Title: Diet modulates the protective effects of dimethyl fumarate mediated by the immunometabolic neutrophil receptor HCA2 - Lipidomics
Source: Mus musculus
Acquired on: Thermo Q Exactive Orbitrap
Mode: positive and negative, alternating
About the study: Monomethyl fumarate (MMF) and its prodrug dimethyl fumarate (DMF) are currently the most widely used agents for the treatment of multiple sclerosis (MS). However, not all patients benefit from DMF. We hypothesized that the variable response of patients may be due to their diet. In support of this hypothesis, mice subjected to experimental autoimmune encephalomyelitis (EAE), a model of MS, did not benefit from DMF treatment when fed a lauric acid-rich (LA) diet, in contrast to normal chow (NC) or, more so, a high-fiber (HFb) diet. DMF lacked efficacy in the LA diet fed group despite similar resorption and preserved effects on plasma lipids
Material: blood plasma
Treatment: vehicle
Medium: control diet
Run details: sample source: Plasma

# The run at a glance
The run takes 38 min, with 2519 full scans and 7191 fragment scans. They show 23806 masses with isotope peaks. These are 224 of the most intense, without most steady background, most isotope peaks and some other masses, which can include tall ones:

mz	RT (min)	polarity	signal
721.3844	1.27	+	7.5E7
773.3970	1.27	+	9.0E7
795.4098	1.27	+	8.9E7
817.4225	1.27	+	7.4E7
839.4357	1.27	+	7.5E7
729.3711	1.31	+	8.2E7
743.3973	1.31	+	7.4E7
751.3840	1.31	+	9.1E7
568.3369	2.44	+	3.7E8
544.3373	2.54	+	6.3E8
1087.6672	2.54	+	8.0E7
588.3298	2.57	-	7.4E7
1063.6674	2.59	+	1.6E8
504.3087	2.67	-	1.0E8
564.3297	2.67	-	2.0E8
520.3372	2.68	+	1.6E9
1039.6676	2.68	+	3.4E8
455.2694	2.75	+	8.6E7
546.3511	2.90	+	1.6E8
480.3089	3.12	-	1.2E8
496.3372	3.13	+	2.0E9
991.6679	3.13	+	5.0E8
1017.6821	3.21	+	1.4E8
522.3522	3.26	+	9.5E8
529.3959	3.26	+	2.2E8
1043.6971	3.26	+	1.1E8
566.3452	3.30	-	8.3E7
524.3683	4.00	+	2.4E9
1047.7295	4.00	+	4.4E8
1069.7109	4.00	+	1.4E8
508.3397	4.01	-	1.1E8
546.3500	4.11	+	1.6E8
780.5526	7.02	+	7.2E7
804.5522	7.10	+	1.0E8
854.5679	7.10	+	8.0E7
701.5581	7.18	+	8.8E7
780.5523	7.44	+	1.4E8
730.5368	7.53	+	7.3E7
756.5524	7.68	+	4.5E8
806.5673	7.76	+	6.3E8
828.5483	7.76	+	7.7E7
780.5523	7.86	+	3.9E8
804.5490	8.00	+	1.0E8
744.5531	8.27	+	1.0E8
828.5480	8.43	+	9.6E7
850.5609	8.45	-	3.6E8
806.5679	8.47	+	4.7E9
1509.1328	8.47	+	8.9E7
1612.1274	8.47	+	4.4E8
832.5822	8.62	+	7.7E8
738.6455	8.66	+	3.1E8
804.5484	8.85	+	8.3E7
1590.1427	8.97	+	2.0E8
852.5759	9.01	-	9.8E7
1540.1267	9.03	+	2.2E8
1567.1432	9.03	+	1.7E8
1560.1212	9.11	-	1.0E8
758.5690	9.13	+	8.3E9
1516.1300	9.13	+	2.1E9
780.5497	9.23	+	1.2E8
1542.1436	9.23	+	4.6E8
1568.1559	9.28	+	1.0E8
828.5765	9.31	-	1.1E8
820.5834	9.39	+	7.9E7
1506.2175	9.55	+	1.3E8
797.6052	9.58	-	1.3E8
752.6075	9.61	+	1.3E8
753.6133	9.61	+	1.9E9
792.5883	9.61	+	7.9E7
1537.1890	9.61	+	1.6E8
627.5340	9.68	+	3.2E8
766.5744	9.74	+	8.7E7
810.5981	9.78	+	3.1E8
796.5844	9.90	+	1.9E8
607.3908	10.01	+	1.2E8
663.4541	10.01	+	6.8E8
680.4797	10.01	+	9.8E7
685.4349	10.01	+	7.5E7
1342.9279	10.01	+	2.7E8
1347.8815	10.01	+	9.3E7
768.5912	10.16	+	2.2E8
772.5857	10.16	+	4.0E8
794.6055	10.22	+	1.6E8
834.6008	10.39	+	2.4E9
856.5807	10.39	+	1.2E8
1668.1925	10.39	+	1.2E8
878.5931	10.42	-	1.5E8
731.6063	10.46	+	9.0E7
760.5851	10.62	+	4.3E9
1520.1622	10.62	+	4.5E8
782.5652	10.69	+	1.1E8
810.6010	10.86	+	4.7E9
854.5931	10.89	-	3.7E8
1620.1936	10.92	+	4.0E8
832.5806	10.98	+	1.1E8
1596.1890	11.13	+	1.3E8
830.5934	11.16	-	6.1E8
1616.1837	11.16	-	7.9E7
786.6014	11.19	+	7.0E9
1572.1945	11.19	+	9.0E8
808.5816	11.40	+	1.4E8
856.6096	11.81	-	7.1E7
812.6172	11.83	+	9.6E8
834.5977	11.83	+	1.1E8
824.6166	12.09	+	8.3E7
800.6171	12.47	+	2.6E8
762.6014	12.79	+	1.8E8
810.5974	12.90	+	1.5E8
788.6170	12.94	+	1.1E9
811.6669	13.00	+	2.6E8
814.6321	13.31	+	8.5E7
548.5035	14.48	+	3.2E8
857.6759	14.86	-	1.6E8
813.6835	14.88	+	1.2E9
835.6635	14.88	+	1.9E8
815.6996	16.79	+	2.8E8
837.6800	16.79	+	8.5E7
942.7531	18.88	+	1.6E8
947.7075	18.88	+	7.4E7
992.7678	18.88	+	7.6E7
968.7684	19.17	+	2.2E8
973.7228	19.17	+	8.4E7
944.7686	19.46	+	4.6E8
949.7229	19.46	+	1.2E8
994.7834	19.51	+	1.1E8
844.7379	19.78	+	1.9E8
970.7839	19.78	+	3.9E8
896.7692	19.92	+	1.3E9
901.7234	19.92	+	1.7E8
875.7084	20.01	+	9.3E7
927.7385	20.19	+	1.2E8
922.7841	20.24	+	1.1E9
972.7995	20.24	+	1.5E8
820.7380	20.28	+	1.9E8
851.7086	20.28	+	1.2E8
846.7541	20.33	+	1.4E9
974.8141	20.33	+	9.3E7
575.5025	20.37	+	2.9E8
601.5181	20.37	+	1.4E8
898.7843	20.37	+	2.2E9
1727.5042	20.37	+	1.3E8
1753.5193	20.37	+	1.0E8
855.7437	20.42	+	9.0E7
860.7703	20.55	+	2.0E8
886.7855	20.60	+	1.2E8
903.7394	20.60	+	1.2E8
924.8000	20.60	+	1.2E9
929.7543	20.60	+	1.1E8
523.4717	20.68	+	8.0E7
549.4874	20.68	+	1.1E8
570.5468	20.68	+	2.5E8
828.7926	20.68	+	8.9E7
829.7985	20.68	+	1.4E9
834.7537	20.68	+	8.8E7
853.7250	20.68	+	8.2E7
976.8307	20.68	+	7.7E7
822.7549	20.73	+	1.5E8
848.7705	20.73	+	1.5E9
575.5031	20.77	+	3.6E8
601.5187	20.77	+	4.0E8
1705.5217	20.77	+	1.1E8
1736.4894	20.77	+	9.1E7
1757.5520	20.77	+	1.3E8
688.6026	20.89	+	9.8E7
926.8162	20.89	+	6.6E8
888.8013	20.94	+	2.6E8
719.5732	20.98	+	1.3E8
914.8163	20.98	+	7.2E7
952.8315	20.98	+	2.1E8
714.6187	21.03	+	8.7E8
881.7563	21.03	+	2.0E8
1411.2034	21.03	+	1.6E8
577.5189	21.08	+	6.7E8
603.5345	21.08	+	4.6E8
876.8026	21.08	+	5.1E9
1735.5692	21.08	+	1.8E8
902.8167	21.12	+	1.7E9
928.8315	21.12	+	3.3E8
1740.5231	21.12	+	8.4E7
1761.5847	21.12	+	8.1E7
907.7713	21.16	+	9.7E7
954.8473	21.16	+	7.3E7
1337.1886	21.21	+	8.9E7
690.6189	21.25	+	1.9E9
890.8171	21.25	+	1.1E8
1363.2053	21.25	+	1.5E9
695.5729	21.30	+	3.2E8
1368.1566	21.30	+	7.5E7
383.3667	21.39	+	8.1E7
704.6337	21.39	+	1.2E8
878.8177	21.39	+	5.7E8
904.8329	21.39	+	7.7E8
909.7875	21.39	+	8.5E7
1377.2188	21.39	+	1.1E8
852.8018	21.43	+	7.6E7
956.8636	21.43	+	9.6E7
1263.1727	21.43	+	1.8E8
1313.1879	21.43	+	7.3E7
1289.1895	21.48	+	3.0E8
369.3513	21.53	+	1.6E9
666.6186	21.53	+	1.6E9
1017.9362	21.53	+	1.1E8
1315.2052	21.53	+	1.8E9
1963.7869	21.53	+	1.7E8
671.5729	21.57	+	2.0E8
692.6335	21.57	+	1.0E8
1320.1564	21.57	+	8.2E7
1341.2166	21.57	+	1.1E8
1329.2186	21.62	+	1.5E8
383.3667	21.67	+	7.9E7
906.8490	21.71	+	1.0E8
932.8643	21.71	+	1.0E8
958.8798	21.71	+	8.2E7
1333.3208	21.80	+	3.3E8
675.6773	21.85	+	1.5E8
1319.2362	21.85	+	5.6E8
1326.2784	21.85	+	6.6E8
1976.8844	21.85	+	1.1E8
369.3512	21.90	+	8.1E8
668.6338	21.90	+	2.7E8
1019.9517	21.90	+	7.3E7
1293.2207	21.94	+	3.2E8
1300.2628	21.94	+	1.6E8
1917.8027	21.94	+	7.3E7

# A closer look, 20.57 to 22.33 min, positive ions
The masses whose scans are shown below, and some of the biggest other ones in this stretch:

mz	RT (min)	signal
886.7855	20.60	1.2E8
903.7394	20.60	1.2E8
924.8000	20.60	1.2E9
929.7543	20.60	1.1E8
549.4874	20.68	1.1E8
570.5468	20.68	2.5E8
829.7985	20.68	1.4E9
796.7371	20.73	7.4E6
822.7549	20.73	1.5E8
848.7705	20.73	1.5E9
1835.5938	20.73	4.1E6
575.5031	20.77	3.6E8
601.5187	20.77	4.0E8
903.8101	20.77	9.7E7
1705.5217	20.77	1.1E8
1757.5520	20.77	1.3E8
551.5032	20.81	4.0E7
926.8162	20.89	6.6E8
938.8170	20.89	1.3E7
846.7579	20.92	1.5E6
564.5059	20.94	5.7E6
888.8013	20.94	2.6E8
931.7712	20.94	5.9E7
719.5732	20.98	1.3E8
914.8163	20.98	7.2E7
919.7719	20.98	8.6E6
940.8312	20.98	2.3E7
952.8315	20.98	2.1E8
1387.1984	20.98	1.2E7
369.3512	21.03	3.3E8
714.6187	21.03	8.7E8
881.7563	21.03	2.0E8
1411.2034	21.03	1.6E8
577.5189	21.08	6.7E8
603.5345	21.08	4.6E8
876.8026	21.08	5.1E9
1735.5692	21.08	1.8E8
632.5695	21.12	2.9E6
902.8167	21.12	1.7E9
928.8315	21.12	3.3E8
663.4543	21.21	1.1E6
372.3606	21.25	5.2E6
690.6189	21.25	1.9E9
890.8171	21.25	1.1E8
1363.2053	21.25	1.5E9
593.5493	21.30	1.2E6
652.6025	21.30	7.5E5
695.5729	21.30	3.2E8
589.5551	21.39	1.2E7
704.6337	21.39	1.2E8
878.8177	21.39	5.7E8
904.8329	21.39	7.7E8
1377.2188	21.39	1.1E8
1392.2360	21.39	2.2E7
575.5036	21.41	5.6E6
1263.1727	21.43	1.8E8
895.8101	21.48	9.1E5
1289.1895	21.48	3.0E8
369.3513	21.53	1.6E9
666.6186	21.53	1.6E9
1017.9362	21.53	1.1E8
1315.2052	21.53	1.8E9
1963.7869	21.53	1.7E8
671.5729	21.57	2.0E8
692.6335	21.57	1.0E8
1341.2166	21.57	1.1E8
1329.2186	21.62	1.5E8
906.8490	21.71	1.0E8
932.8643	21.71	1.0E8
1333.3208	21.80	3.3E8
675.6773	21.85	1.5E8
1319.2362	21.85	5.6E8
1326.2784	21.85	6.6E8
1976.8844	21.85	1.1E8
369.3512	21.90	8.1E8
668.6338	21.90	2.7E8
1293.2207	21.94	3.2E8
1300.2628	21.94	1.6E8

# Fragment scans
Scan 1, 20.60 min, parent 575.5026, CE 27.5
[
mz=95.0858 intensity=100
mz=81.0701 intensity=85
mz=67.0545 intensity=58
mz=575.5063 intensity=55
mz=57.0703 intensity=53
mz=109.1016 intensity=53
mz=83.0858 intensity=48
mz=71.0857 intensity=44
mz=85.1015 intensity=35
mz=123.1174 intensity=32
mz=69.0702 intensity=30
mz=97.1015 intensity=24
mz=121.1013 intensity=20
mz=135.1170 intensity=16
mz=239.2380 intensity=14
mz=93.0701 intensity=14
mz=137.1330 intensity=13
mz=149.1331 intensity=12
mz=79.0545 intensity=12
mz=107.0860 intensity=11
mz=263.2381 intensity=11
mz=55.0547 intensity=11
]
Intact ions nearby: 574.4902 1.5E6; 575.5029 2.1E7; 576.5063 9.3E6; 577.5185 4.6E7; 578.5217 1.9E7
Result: Ion formula C37H67O4+; adduct and structure open. (p = 1.00). Likely class: Glycerolipids.
Peaks:
m/z 55.0547 C4H7+
m/z 57.0703 C4H9+
m/z 67.0545 C5H7+
m/z 69.0702 C5H9+
m/z 71.0857 C5H11+
m/z 79.0545 C6H7+
m/z 81.0701 C6H9+
m/z 83.0858 C6H11+
m/z 85.1015 C6H13+
m/z 93.0701 C7H9+
m/z 95.0858 C7H11+
m/z 97.1015 C7H13+
m/z 107.0860 C8H11+
m/z 109.1016 C8H13+
m/z 121.1013 C9H13+
m/z 123.1174 C9H15+
m/z 135.1170 C10H15+
m/z 137.1330 C10H17+
m/z 149.1331 C11H17+
m/z 239.2380 C16H31O+
m/z 263.2381 C18H31O+
m/z 575.5063 C37H67O4+ (precursor)

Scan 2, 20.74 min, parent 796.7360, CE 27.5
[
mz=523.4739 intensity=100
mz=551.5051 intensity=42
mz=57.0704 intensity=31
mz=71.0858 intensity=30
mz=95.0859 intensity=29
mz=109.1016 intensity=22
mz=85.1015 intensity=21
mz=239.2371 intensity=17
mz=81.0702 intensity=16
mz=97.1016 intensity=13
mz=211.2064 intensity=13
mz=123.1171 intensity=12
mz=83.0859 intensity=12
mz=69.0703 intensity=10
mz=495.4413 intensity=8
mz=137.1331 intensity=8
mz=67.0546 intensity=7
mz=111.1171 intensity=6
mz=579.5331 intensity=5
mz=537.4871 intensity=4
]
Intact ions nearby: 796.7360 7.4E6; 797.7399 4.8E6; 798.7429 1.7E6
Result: Level 3: TG 46:0 | C49H94O6 | [M+NH4]+. Only the total of carbons and double bonds is known.
Peaks:
m/z 57.0704 C4H9+
m/z 67.0546 C5H7+
m/z 69.0703 C5H9+
m/z 71.0858 C5H11+
m/z 81.0702 C6H9+
m/z 83.0859 C6H11+
m/z 85.1015 C6H13+
m/z 95.0859 C7H11+
m/z 97.1016 C7H13+
m/z 109.1016 C8H13+
m/z 111.1171 C8H15+
m/z 123.1171 C9H15+
m/z 137.1331 C10H17+
m/z 211.2064 C14H27O+
m/z 239.2371 C16H31O+
m/z 495.4413 C31H59O4+
m/z 523.4739 C33H63O4+
m/z 537.4871 C34H65O4+
m/z 551.5051 C35H67O4+
m/z 579.5331 C37H71O4+

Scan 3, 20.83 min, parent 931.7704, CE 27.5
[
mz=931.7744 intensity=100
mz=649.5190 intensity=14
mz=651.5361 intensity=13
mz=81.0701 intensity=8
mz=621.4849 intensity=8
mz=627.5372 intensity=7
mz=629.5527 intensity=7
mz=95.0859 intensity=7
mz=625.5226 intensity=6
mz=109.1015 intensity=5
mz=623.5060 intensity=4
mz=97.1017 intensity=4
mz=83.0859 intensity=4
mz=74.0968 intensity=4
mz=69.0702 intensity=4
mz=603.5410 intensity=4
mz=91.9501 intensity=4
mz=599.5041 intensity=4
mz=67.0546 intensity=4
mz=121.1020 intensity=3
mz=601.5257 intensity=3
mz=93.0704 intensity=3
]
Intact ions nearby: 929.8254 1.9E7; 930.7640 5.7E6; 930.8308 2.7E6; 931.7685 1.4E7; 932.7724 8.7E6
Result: C59H104NaO6+; most likely C59H104O6 as [M+Na]+. No structure assigned. (p = 0.90).
Peaks:
m/z 67.0546 C5H7+
m/z 69.0702 C5H9+
m/z 81.0701 C6H9+
m/z 83.0859 C6H11+
m/z 93.0704 C7H9+
m/z 95.0859 C7H11+
m/z 97.1017 C7H13+
m/z 109.1015 C8H13+
m/z 121.1020 C9H13+
m/z 601.5257 C39H69O4+
m/z 603.5410 C39H71O4+
m/z 931.7744 C59H104NaO6+ (precursor)

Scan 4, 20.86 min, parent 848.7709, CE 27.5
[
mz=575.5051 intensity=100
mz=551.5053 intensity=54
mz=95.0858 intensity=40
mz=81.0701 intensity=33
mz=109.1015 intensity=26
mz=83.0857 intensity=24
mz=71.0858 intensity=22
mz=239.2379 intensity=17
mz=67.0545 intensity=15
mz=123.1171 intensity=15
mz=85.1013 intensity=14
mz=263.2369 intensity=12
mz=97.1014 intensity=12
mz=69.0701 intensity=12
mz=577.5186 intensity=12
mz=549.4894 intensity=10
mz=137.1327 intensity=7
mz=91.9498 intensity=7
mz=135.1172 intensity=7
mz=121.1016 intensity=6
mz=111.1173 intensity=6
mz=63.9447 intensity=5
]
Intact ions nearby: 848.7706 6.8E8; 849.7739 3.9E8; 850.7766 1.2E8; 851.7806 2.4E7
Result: triacylglycerol; TG 50:2; C53H98O6; [M+NH4]+.
Peaks:
m/z 67.0545 C5H7+
m/z 69.0701 C5H9+
m/z 71.0858 C5H11+
m/z 81.0701 C6H9+
m/z 83.0857 C6H11+
m/z 85.1013 C6H13+
m/z 95.0858 C7H11+
m/z 97.1014 C7H13+
m/z 109.1015 C8H13+
m/z 111.1173 C8H15+
m/z 121.1016 C9H13+
m/z 123.1171 C9H15+
m/z 135.1172 C10H15+
m/z 137.1327 C10H17+
m/z 239.2379 C16H31O+
m/z 263.2369 C18H31O+
m/z 549.4894 C35H65O4+
m/z 551.5053 C35H67O4+
m/z 575.5051 C37H67O4+
m/z 577.5186 C37H69O4+

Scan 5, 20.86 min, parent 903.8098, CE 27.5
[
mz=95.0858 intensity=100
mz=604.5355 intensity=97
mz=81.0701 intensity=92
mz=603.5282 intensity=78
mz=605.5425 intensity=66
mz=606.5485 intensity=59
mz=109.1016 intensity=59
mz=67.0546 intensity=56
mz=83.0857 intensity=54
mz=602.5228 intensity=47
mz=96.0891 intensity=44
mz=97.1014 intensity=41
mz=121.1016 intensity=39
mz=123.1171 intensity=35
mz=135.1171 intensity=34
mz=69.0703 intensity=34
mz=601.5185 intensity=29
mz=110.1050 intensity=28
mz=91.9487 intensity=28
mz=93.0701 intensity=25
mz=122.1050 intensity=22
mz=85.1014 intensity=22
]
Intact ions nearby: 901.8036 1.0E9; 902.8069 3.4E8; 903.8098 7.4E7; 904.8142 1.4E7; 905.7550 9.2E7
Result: Ion formula C56H107N2O6+; adduct and structure open. This ion alone may not settle the call. (p = 0.97).
Peaks:
m/z 67.0546 C5H7+
m/z 69.0703 C5H9+
m/z 81.0701 C6H9+
m/z 83.0857 C6H11+
m/z 85.1014 C6H13+
m/z 93.0701 C7H9+
m/z 95.0858 C7H11+
m/z 97.1014 C7H13+
m/z 109.1016 C8H13+
m/z 121.1016 C9H13+
m/z 123.1171 C9H15+
m/z 135.1171 C10H15+
m/z 603.5282 C34H71N2O6+
m/z 604.5355 C38H70NO4+
m/z 605.5425 C38H71NO4+•
m/z 606.5485 C38H72NO4+

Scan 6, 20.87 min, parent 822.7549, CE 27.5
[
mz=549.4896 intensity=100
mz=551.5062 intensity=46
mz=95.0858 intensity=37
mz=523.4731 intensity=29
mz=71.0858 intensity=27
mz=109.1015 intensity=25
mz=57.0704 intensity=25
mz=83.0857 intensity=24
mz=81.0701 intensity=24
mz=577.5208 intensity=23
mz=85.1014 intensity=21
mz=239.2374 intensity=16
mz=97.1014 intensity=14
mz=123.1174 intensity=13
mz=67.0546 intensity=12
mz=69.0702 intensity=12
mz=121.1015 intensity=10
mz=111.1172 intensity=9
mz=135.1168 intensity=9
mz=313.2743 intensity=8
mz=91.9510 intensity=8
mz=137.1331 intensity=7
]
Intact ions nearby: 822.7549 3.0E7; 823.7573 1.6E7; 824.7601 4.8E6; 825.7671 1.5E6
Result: Lipid: TG 48:1 (C51H96O6, [M+NH4]+). Only the total of carbons and double bonds is known.
Peaks:
m/z 57.0704 C4H9+
m/z 67.0546 C5H7+
m/z 69.0702 C5H9+
m/z 71.0858 C5H11+
m/z 81.0701 C6H9+
m/z 83.0857 C6H11+
m/z 85.1014 C6H13+
m/z 95.0858 C7H11+
m/z 97.1014 C7H13+
m/z 109.1015 C8H13+
m/z 111.1172 C8H15+
m/z 121.1015 C9H13+
m/z 123.1174 C9H15+
m/z 135.1168 C10H15+
m/z 137.1331 C10H17+
m/z 239.2374 C16H31O+
m/z 313.2743 C19H37O3+
m/z 523.4731 C33H63O4+
m/z 549.4896 C35H65O4+
m/z 551.5062 C35H67O4+
m/z 577.5208 C37H69O4+

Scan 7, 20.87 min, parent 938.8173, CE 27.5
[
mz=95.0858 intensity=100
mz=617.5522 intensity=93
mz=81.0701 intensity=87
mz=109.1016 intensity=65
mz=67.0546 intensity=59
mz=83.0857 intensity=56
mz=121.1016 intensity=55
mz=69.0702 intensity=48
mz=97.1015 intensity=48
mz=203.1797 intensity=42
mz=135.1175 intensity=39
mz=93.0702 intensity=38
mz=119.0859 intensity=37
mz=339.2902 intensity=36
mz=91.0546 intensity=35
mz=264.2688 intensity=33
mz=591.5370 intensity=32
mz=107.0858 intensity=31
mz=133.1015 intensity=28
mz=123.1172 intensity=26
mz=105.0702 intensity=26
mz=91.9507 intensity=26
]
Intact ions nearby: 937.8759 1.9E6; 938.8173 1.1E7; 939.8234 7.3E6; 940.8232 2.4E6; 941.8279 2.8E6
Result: Ion formula C60H108NO6+; adduct and structure open. (p = 0.93).
Peaks:
m/z 67.0546 C5H7+
m/z 69.0702 C5H9+
m/z 81.0701 C6H9+
m/z 83.0857 C6H11+
m/z 91.0546 C7H7+
m/z 93.0702 C7H9+
m/z 95.0858 C7H11+
m/z 97.1015 C7H13+
m/z 105.0702 C8H9+
m/z 107.0858 C8H11+
m/z 109.1016 C8H13+
m/z 119.0859 C9H11+
m/z 121.1016 C9H13+
m/z 123.1172 C9H15+
m/z 133.1015 C10H13+
m/z 135.1175 C10H15+
m/z 203.1797 C15H23+
m/z 264.2688 C18H34N+
m/z 339.2902 C21H39O3+
m/z 591.5370 C38H71O4+
m/z 617.5522 C40H73O4+

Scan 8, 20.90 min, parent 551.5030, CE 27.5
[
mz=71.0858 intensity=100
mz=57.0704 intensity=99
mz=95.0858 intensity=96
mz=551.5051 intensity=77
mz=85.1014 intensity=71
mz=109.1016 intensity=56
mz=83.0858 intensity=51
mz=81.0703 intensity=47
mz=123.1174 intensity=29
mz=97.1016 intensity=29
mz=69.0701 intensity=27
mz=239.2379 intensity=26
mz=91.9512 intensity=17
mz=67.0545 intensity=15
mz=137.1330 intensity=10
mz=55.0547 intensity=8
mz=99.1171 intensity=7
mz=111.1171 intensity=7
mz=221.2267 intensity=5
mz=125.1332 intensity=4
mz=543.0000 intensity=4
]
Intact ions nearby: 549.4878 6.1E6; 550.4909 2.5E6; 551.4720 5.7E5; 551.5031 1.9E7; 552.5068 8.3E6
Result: Ion formula C35H67O4+; adduct and structure open. (p = 1.00).
Peaks:
m/z 55.0547 C4H7+
m/z 57.0704 C4H9+
m/z 67.0545 C5H7+
m/z 69.0701 C5H9+
m/z 71.0858 C5H11+
m/z 81.0703 C6H9+
m/z 83.0858 C6H11+
m/z 85.1014 C6H13+
m/z 95.0858 C7H11+
m/z 97.1016 C7H13+
m/z 99.1171 C7H15+
m/z 109.1016 C8H13+
m/z 111.1171 C8H15+
m/z 123.1174 C9H15+
m/z 125.1332 C9H17+
m/z 137.1330 C10H17+
m/z 221.2267 C16H29+
m/z 239.2379 C16H31O+
m/z 551.5051 C35H67O4+ (precursor)

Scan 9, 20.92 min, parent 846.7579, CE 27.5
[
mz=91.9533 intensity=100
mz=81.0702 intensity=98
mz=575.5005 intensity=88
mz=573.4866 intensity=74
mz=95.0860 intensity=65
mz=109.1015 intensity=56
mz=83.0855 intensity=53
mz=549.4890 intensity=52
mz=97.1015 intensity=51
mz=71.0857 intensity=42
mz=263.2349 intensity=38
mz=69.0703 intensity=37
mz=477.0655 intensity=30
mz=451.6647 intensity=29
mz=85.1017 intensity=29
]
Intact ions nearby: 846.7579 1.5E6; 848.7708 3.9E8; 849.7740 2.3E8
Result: Level 3: TG 50:3 | C53H96O6 | [M+NH4]+.
Peaks:
m/z 69.0703 C5H9+
m/z 71.0857 C5H11+
m/z 81.0702 C6H9+
m/z 83.0855 C6H11+
m/z 85.1017 C6H13+
m/z 95.0860 C7H11+
m/z 97.1015 C7H13+
m/z 109.1015 C8H13+
m/z 549.4890 C35H65O4+
m/z 573.4866 C37H65O4+

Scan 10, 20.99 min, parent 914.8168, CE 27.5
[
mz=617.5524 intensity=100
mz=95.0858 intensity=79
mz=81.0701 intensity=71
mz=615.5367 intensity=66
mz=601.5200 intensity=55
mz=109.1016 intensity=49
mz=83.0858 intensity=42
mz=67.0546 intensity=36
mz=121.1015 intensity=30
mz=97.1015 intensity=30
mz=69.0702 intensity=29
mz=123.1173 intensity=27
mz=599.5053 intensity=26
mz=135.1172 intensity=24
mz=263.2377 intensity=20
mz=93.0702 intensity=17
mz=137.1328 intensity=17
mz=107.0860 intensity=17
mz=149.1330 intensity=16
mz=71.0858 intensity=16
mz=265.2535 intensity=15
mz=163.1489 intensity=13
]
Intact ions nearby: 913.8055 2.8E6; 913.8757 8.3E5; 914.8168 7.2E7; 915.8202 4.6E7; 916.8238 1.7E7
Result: Lipid: TG 55:4 (C58H104O6, [M+NH4]+).
Peaks:
m/z 67.0546 C5H7+
m/z 69.0702 C5H9+
m/z 71.0858 C5H11+
m/z 81.0701 C6H9+
m/z 83.0858 C6H11+
m/z 93.0702 C7H9+
m/z 95.0858 C7H11+
m/z 97.1015 C7H13+
m/z 107.0860 C8H11+
m/z 109.1016 C8H13+
m/z 121.1015 C9H13+
m/z 123.1173 C9H15+
m/z 135.1172 C10H15+
m/z 137.1328 C10H17+
m/z 149.1330 C11H17+
m/z 163.1489 C12H19+
m/z 263.2377 C18H31O+
m/z 265.2535 C18H33O+
m/z 599.5053 C39H67O4+
m/z 601.5200 C39H69O4+
m/z 615.5367 C40H71O4+
m/z 617.5524 C40H73O4+

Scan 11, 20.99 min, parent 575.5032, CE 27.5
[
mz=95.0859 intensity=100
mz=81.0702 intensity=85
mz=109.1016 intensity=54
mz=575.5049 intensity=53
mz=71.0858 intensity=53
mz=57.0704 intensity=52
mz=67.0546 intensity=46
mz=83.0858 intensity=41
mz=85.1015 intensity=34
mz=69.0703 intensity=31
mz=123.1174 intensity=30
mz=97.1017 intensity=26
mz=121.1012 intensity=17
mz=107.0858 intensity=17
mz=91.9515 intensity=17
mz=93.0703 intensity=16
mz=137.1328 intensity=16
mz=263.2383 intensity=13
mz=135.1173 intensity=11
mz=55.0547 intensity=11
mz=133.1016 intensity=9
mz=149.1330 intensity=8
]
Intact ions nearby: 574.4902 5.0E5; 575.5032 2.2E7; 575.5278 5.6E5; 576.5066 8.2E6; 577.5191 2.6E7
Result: Appears at about the same time as scan 4, which has this ion among its fragments, so it may be a piece broken off in the ion source. From this scan alone: Ion formula C37H67O4+; adduct and structure open. (p = 1.00).
Peaks:
m/z 55.0547 C4H7+
m/z 57.0704 C4H9+
m/z 67.0546 C5H7+
m/z 69.0703 C5H9+
m/z 71.0858 C5H11+
m/z 81.0702 C6H9+
m/z 83.0858 C6H11+
m/z 85.1015 C6H13+
m/z 93.0703 C7H9+
m/z 95.0859 C7H11+
m/z 97.1017 C7H13+
m/z 107.0858 C8H11+
m/z 109.1016 C8H13+
m/z 121.1012 C9H13+
m/z 123.1174 C9H15+
m/z 133.1016 C10H13+
m/z 135.1173 C10H15+
m/z 137.1328 C10H17+
m/z 149.1330 C11H17+
m/z 263.2383 C18H31O+
m/z 575.5049 C37H67O4+ (precursor)

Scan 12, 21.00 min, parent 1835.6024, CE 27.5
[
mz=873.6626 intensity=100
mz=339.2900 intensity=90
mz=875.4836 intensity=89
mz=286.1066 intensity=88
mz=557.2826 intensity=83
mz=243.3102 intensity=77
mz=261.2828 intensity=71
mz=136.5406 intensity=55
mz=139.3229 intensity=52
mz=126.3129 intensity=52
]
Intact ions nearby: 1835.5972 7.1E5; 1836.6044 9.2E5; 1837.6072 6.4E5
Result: Ion formula C118H212NO12+; adduct and structure open. This ion alone may not settle the call. Much of the strong signal is not assigned to this ion.

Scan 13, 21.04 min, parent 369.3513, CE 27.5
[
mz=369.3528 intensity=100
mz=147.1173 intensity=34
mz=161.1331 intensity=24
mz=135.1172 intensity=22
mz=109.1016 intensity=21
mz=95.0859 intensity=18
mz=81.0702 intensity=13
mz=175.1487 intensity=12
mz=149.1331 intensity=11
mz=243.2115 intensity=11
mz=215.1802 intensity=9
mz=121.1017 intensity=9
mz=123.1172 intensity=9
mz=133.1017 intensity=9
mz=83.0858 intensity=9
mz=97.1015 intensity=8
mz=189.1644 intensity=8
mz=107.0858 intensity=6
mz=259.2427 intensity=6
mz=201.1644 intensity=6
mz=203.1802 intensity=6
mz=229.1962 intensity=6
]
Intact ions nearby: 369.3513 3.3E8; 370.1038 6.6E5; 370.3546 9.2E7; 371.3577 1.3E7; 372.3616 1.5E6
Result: Ion formula C27H45+; adduct and structure open. (p = 1.00).
Peaks:
m/z 81.0702 C6H9+
m/z 83.0858 C6H11+
m/z 95.0859 C7H11+
m/z 97.1015 C7H13+
m/z 107.0858 C8H11+
m/z 109.1016 C8H13+
m/z 121.1017 C9H13+
m/z 123.1172 C9H15+
m/z 133.1017 C10H13+
m/z 135.1172 C10H15+
m/z 147.1173 C11H15+
m/z 149.1331 C11H17+
m/z 161.1331 C12H17+
m/z 175.1487 C13H19+
m/z 189.1644 C14H21+
m/z 201.1644 C15H21+
m/z 203.1802 C15H23+
m/z 215.1802 C16H23+
m/z 229.1962 C17H25+
m/z 243.2115 C18H27+
m/z 259.2427 C19H31+
m/z 369.3528 C27H45+ (precursor)

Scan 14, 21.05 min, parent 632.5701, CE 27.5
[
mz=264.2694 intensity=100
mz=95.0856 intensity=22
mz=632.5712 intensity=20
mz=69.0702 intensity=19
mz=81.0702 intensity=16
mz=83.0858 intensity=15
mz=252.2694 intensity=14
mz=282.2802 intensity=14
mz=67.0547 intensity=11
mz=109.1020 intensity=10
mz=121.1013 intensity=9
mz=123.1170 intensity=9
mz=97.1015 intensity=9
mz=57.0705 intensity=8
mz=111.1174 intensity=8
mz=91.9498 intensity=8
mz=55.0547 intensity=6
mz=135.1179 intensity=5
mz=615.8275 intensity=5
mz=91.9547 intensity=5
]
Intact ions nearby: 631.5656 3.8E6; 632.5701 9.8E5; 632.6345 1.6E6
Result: Ion formula probably C41H75O4+. The selected precursor is its M+1 isotope peak. The spectrum may be mixed.

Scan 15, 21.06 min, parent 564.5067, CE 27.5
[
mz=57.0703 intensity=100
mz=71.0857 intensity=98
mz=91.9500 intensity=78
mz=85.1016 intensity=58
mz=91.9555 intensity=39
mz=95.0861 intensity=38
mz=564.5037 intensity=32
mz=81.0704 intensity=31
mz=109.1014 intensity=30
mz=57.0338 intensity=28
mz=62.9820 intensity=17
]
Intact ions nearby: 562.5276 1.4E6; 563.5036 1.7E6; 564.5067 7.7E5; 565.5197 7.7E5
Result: Ion formula probably C36H67O4+.

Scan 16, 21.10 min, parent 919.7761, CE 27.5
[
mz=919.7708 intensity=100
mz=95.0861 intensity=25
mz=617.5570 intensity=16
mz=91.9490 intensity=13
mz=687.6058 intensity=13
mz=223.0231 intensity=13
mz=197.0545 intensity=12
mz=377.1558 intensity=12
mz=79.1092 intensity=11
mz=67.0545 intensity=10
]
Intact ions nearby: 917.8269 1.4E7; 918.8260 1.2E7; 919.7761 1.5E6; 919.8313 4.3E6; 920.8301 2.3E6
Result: Elutes with scan 10, and the two masses fit one molecule, C58H104O6, as [M+NH4]+ there and [M+Na]+ here. That would make the ion C58H104NaO6+.
Peaks:
m/z 67.0545 C5H7+
m/z 95.0861 C7H11+
m/z 617.5570 C40H73O4+
m/z 687.6058 C46H80NaO2+
m/z 919.7708 C58H104NaO6+ (precursor)

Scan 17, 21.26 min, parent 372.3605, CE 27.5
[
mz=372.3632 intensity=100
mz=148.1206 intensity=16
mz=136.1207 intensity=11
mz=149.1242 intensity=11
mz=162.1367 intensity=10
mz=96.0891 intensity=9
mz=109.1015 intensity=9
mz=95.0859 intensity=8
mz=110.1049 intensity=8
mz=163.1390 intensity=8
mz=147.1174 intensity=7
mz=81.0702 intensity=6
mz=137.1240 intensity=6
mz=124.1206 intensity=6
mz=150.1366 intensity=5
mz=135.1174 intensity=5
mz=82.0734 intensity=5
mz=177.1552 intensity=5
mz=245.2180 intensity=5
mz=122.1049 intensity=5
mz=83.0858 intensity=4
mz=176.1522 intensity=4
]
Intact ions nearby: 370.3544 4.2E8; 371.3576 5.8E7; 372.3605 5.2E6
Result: Fragments with one fitting formula: 147.1174 C11H15+, 135.1174 C10H15+, 109.1015 C8H13+, 95.0859 C7H11+, 83.0858 C6H11+, 81.0702 C6H9+.

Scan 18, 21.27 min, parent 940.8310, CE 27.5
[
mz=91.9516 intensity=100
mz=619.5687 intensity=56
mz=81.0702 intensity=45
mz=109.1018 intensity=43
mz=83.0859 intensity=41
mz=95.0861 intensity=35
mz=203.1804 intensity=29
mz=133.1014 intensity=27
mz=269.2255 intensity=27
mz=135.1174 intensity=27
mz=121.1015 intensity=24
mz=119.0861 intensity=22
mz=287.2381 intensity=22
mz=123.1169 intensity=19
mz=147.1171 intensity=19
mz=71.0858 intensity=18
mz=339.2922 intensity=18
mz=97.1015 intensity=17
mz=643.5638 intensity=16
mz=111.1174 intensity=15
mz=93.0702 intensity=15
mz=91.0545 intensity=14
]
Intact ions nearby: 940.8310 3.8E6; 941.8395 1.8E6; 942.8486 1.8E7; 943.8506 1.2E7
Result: Ion formula C60H110NO6+; adduct and structure open. (p = 0.96). Likely class: Glycerolipids.
Peaks:
m/z 71.0858 C5H11+
m/z 81.0702 C6H9+
m/z 83.0859 C6H11+
m/z 91.0545 C7H7+
m/z 93.0702 C7H9+
m/z 95.0861 C7H11+
m/z 97.1015 C7H13+
m/z 109.1018 C8H13+
m/z 111.1174 C8H15+
m/z 119.0861 C9H11+
m/z 121.1015 C9H13+
m/z 123.1169 C9H15+
m/z 133.1014 C10H13+
m/z 135.1174 C10H15+
m/z 147.1171 C11H15+
m/z 203.1804 C15H23+
m/z 269.2255 C20H29+
m/z 287.2381 C20H31O+
m/z 339.2922 C21H39O3+
m/z 619.5687 C40H75O4+
m/z 643.5638 C42H75O4+

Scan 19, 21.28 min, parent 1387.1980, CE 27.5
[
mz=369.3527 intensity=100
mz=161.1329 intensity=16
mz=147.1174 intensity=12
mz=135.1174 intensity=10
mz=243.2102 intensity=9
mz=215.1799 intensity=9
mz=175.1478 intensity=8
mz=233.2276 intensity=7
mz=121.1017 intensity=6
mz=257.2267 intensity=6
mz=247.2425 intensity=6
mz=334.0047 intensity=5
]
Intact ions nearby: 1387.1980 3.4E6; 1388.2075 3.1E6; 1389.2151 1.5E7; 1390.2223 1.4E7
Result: Ion formula probably C96H156NO4+. This ion alone may not settle the call. (p = 0.66).
Peaks:
m/z 121.1017 C9H13+
m/z 135.1174 C10H15+
m/z 147.1174 C11H15+
m/z 161.1329 C12H17+
m/z 175.1478 C13H19+
m/z 215.1799 C16H23+
m/z 233.2276 C17H29+
m/z 243.2102 C18H27+
m/z 247.2425 C18H31+
m/z 257.2267 C19H29+
m/z 369.3527 C27H45+

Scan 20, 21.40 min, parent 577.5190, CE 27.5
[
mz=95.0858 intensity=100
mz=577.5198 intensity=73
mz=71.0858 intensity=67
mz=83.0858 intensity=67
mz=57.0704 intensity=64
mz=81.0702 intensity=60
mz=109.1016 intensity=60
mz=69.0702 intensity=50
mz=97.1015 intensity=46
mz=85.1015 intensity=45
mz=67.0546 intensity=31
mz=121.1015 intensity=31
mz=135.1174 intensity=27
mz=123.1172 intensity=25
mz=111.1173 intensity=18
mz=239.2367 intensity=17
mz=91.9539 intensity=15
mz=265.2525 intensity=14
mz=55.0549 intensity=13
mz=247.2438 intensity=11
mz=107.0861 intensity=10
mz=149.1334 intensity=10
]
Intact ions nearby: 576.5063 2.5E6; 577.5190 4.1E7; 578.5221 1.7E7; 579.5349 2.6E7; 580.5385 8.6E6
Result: Ion formula C37H69O4+; adduct and structure open. (p = 1.00).
Peaks:
m/z 55.0549 C4H7+
m/z 57.0704 C4H9+
m/z 67.0546 C5H7+
m/z 69.0702 C5H9+
m/z 71.0858 C5H11+
m/z 81.0702 C6H9+
m/z 83.0858 C6H11+
m/z 85.1015 C6H13+
m/z 95.0858 C7H11+
m/z 97.1015 C7H13+
m/z 107.0861 C8H11+
m/z 109.1016 C8H13+
m/z 111.1173 C8H15+
m/z 121.1015 C9H13+
m/z 123.1172 C9H15+
m/z 135.1174 C10H15+
m/z 149.1334 C11H17+
m/z 239.2367 C16H31O+
m/z 247.2438 C18H31+
m/z 265.2525 C18H33O+
m/z 577.5198 C37H69O4+ (precursor)

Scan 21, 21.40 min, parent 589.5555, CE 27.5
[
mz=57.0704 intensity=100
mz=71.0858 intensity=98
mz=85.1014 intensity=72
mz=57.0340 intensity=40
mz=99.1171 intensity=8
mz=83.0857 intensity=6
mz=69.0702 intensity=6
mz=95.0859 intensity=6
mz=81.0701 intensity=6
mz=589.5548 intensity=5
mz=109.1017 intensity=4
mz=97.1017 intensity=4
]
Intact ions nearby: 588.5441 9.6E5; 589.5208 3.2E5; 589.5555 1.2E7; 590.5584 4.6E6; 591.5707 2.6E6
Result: Ion formula C39H73O3+; adduct and structure open. (p = 0.96).
Peaks:
m/z 57.0340 C3H5O+
m/z 57.0704 C4H9+
m/z 69.0702 C5H9+
m/z 71.0858 C5H11+
m/z 81.0701 C6H9+
m/z 83.0857 C6H11+
m/z 85.1014 C6H13+
m/z 95.0859 C7H11+
m/z 97.1017 C7H13+
m/z 99.1171 C7H15+
m/z 109.1017 C8H13+
m/z 589.5548 C39H73O3+ (precursor)

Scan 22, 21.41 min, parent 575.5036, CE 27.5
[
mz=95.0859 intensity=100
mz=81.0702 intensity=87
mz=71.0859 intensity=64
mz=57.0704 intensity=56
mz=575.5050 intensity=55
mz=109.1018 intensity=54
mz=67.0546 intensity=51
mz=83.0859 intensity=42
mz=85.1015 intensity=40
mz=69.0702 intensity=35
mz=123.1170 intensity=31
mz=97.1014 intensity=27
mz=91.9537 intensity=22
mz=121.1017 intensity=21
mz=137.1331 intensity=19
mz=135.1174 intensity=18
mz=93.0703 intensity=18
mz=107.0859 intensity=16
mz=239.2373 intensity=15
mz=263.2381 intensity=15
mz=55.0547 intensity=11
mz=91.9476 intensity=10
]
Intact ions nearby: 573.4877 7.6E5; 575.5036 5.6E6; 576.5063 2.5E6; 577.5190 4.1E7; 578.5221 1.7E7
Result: Ion formula C37H67O4+; adduct and structure open. (p = 1.00).
Peaks:
m/z 55.0547 C4H7+
m/z 57.0704 C4H9+
m/z 67.0546 C5H7+
m/z 69.0702 C5H9+
m/z 71.0859 C5H11+
m/z 81.0702 C6H9+
m/z 83.0859 C6H11+
m/z 85.1015 C6H13+
m/z 93.0703 C7H9+
m/z 95.0859 C7H11+
m/z 97.1014 C7H13+
m/z 107.0859 C8H11+
m/z 109.1018 C8H13+
m/z 121.1017 C9H13+
m/z 123.1170 C9H15+
m/z 135.1174 C10H15+
m/z 137.1331 C10H17+
m/z 239.2373 C16H31O+
m/z 263.2381 C18H31O+
m/z 575.5050 C37H67O4+ (precursor)

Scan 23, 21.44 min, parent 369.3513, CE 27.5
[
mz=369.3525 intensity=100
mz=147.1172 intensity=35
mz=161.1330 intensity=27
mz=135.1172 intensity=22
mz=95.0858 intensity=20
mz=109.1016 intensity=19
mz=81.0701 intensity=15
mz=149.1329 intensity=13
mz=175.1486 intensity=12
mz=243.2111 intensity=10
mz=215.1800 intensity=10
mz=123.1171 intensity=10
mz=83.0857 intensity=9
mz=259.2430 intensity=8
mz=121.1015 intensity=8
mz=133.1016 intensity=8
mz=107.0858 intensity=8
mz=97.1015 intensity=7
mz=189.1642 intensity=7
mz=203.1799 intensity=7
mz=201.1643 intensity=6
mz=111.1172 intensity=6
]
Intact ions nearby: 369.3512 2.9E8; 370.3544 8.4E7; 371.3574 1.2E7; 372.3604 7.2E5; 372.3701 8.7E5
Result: Ion formula C27H45+; adduct and structure open. Possibly formed in the source. (p = 1.00).
Peaks:
m/z 81.0701 C6H9+
m/z 83.0857 C6H11+
m/z 95.0858 C7H11+
m/z 97.1015 C7H13+
m/z 107.0858 C8H11+
m/z 109.1016 C8H13+
m/z 111.1172 C8H15+
m/z 121.1015 C9H13+
m/z 123.1171 C9H15+
m/z 133.1016 C10H13+
m/z 135.1172 C10H15+
m/z 147.1172 C11H15+
m/z 149.1329 C11H17+
m/z 161.1330 C12H17+
m/z 175.1486 C13H19+
m/z 189.1642 C14H21+
m/z 201.1643 C15H21+
m/z 203.1799 C15H23+
m/z 215.1800 C16H23+
m/z 243.2111 C18H27+
m/z 259.2430 C19H31+
m/z 369.3525 C27H45+ (precursor)

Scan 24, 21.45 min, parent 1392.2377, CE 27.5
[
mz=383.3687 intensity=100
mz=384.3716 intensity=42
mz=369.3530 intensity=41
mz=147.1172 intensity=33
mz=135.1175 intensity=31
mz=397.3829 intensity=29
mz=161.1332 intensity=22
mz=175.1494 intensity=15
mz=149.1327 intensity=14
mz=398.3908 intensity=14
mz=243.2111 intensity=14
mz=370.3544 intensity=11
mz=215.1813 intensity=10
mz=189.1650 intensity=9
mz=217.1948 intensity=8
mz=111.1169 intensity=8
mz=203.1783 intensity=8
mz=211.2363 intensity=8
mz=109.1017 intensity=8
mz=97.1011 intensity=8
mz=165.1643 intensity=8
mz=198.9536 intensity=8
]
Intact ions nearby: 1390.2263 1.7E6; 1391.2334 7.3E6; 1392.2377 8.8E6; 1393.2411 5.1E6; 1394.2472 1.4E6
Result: Fragments with one fitting formula: 165.1643 C12H21+, 161.1332 C12H17+, 149.1327 C11H17+, 147.1172 C11H15+, 135.1175 C10H15+, 111.1169 C8H15+, 109.1017 C8H13+, 97.1011 C7H13+.

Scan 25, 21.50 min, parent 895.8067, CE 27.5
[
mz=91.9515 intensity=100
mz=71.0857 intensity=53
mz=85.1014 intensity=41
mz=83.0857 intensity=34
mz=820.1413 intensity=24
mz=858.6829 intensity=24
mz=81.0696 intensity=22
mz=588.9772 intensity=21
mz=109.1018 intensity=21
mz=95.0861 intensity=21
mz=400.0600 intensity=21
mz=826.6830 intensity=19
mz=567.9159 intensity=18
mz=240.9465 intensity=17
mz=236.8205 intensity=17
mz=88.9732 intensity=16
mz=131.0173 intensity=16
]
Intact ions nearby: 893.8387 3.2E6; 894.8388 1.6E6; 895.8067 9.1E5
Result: Fragments with one fitting formula: 109.1018 C8H13+, 95.0861 C7H11+, 85.1014 C6H13+, 83.0857 C6H11+, 81.0696 C6H9+, 71.0857 C5H11+.

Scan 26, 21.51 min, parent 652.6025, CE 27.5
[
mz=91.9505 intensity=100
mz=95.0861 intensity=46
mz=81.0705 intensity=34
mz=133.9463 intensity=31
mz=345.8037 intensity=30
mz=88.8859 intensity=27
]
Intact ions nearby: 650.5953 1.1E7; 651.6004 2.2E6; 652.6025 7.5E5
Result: Reads as inorganic or metal-containing ion. (p = 0.65)

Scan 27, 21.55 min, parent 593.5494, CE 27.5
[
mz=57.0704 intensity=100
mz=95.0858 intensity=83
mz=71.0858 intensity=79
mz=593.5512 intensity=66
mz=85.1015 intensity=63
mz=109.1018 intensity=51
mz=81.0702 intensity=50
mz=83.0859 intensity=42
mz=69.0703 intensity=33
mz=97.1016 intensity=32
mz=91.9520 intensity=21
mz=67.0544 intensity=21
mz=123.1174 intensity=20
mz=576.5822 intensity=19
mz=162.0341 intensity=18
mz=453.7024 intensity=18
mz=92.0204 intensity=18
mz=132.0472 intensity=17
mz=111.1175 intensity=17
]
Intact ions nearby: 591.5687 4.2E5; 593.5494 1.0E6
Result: Ion formula probably C38H73O4+.
Peaks:
m/z 57.0704 C4H9+
m/z 67.0544 C5H7+
m/z 69.0703 C5H9+
m/z 71.0858 C5H11+
m/z 81.0702 C6H9+
m/z 83.0859 C6H11+
m/z 85.1015 C6H13+
m/z 95.0858 C7H11+
m/z 97.1016 C7H13+
m/z 109.1018 C8H13+
m/z 111.1175 C8H15+
m/z 123.1174 C9H15+
m/z 593.5512 C38H73O4+ (precursor)

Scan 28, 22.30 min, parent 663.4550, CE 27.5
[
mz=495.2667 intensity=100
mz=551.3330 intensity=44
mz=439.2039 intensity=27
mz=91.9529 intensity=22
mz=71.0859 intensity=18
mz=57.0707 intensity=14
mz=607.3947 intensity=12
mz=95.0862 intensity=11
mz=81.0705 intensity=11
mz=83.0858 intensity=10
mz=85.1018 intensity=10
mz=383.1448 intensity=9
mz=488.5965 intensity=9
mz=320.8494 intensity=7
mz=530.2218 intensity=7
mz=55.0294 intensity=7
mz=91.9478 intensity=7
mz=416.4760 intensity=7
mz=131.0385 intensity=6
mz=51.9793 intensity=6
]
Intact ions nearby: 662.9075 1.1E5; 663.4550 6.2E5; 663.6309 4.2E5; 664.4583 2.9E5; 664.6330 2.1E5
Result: [M+H]+ of C42H63O4P; a weak lead is Tris(2,4-di-tert-butylphenyl)phosphate, CC(C)(C)c1ccc(OP(=O)(Oc2ccc(C(C)(C)C)cc2C(C)(C)C)Oc2ccc(C(C)(C)C)cc2C(C)(C)C)c(C(C)(C)C)c1 or something close to it. (p = 0.69).
Peaks:
m/z 57.0707 C4H9+
m/z 71.0859 C5H11+
m/z 81.0705 C6H9+
m/z 83.0858 C6H11+
m/z 85.1018 C6H13+
m/z 95.0862 C7H11+
m/z 383.1448 C22H24O4P+
m/z 439.2039 C26H32O4P+
m/z 495.2667 C30H40O4P+
m/z 551.3330 C34H48O4P+
m/z 607.3947 C38H56O4P+ (C4H8 lost)
Possible structures for C42H63O4P [M+H]+ (probability):
Tris(2,4-di-tert-butylphenyl)phosphate, CC(C)(C)c1ccc(OP(=O)(Oc2ccc(C(C)(C)C)cc2C(C)(C)C)Oc2ccc(C(C)(C)C)cc2C(C)(C)C)c(C(C)(C)C)c1, p=45%
tris(3,5-ditert-butylphenyl) phosphate, CC(C)(C)c1cc(OP(=O)(Oc2cc(C(C)(C)C)cc(C(C)(C)C)c2)Oc2cc(C(C)(C)C)cc(C(C)(C)C)c2)cc(C(C)(C)C)c1, p=4%
none of these, p=51%

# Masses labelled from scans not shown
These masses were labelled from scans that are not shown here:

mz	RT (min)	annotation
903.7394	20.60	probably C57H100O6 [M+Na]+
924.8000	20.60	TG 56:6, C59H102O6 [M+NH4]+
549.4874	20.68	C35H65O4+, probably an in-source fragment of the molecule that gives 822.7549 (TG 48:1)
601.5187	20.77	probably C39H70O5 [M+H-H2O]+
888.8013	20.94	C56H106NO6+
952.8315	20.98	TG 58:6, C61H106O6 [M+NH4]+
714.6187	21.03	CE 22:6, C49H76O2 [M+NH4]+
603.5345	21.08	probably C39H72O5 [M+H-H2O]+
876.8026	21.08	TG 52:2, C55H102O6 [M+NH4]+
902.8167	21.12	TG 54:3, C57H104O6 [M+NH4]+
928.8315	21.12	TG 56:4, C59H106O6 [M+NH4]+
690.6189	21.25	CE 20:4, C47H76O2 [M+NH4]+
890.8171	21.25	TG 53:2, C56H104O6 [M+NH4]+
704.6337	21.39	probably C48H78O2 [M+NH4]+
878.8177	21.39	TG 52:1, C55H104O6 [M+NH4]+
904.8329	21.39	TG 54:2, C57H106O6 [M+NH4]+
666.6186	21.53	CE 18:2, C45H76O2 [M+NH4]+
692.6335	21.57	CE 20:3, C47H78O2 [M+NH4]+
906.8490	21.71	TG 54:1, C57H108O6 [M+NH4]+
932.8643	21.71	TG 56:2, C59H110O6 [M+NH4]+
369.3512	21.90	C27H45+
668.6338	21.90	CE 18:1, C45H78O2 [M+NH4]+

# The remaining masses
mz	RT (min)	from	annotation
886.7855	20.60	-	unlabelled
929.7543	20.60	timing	probably [M+Na]+ of the molecule that gives 924.8000 (TG 56:6)
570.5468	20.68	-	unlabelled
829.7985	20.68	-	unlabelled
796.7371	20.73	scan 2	TG 46:0, C49H94O6 [M+NH4]+
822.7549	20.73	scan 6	TG 48:1, C51H96O6 [M+NH4]+
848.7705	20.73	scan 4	TG 50:2, C53H98O6 [M+NH4]+
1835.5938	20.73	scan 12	probably C118H212NO12+ (the spectrum may be mixed)
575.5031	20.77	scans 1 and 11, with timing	C37H67O4+, probably an in-source fragment of the molecule that gives 848.7705 (TG 50:2)
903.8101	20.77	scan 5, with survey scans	probably an isotope peak of 900.8005, and not the ion that its scan alone suggests
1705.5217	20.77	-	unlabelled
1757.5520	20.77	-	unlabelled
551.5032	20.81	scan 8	C35H67O4+
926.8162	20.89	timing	probably [M+NH4]+ of the molecule that gives 931.7712 (C59H104O6)
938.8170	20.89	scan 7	C60H108NO6+
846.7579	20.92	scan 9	TG 50:3, C53H96O6 [M+NH4]+
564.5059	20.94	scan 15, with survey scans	probably an isotope peak of 563.5030
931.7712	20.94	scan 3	probably C59H104O6 [M+Na]+
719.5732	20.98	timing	probably [M+Na]+ of the molecule that gives 714.6187 (CE 22:6)
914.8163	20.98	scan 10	TG 55:4, C58H104O6 [M+NH4]+
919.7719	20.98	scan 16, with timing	probably [M+Na]+ of the molecule that gives 914.8163 (TG 55:4)
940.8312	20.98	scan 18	C60H110NO6+
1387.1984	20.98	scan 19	tentatively C96H156NO4+
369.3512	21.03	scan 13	C27H45+
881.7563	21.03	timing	probably [M+Na]+ of the molecule that gives 876.8026 (TG 52:2)
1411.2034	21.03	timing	probably [2M+NH4]+ of the molecule that gives 714.6187 (CE 22:6)
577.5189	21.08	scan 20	C37H69O4+
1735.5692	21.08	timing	probably [2M+NH4]+ of the molecule that gives 876.8026 (TG 52:2)
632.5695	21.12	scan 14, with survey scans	probably an isotope peak of 631.5657
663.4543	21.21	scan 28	tentatively Tris(2,4-di-tert-butylphenyl)phosphate or an isomer, C42H63O4P [M+H]+, usually a lab contaminant
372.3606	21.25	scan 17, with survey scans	probably an isotope peak of 369.3513
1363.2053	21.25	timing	probably [2M+NH4]+ of the molecule that gives 690.6189 (CE 20:4)
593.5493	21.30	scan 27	tentatively C38H73O4+
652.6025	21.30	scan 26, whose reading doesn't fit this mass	unlabelled
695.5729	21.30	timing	probably [M+Na]+ of the molecule that gives 690.6189 (CE 20:4)
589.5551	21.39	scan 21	C39H73O3+
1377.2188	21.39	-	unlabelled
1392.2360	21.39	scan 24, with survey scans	probably an isotope peak of 1391.2288
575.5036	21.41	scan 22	C37H67O4+
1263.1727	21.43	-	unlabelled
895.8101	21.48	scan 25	unlabelled
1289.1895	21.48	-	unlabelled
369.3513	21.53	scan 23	C27H45+
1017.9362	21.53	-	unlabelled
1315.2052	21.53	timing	probably [2M+NH4]+ of the molecule that gives 666.6186 (CE 18:2)
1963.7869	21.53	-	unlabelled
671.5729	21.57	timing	probably [M+Na]+ of the molecule that gives 666.6186 (CE 18:2)
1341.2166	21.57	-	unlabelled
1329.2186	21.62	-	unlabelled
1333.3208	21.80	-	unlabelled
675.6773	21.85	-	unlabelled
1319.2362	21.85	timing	probably [2M+NH4]+ of the molecule that gives 668.6338 (CE 18:1)
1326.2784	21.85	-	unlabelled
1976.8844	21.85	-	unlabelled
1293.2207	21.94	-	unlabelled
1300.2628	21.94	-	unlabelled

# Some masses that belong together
- At 20.60 min, 2 masses probably come from one molecule, TG 56:6 (C59H102O6): 924.8000 [M+NH4]+ and 929.7543 [M+Na]+.
- At 20.73 min, 2 masses probably come from one molecule, TG 50:2 (C53H98O6): 848.7705 [M+NH4]+ and 575.5031 fragment.
- At 20.73 min, 2 masses probably come from one molecule, TG 48:1 (C51H96O6): 822.7549 [M+NH4]+ and 549.4874 fragment.
- At 20.94 min, 2 masses probably come from one molecule, C59H104O6: 931.7712 [M+Na]+ and 926.8162 [M+NH4]+.
- At 20.98 min, 2 masses probably come from one molecule, TG 55:4 (C58H104O6): 914.8163 [M+NH4]+ and 919.7719 [M+Na]+.
- At 21.03 min, 3 masses probably come from one molecule, CE 22:6 (C49H76O2): 714.6187 [M+NH4]+, 719.5732 [M+Na]+ and 1411.2034 [2M+NH4]+.
- At 21.08 min, 3 masses probably come from one molecule, TG 52:2 (C55H102O6): 876.8026 [M+NH4]+, 881.7563 [M+Na]+ and 1735.5692 [2M+NH4]+.
- At 21.25 min, 3 masses probably come from one molecule, CE 20:4 (C47H76O2): 690.6189 [M+NH4]+, 695.5729 [M+Na]+ and 1363.2053 [2M+NH4]+.
- At 21.53 min, 3 masses probably come from one molecule, CE 18:2 (C45H76O2): 666.6186 [M+NH4]+, 671.5729 [M+Na]+ and 1315.2052 [2M+NH4]+.
- At 21.90 min, 2 masses probably come from one molecule, CE 18:1 (C45H78O2): 668.6338 [M+NH4]+ and 1319.2362 [2M+NH4]+.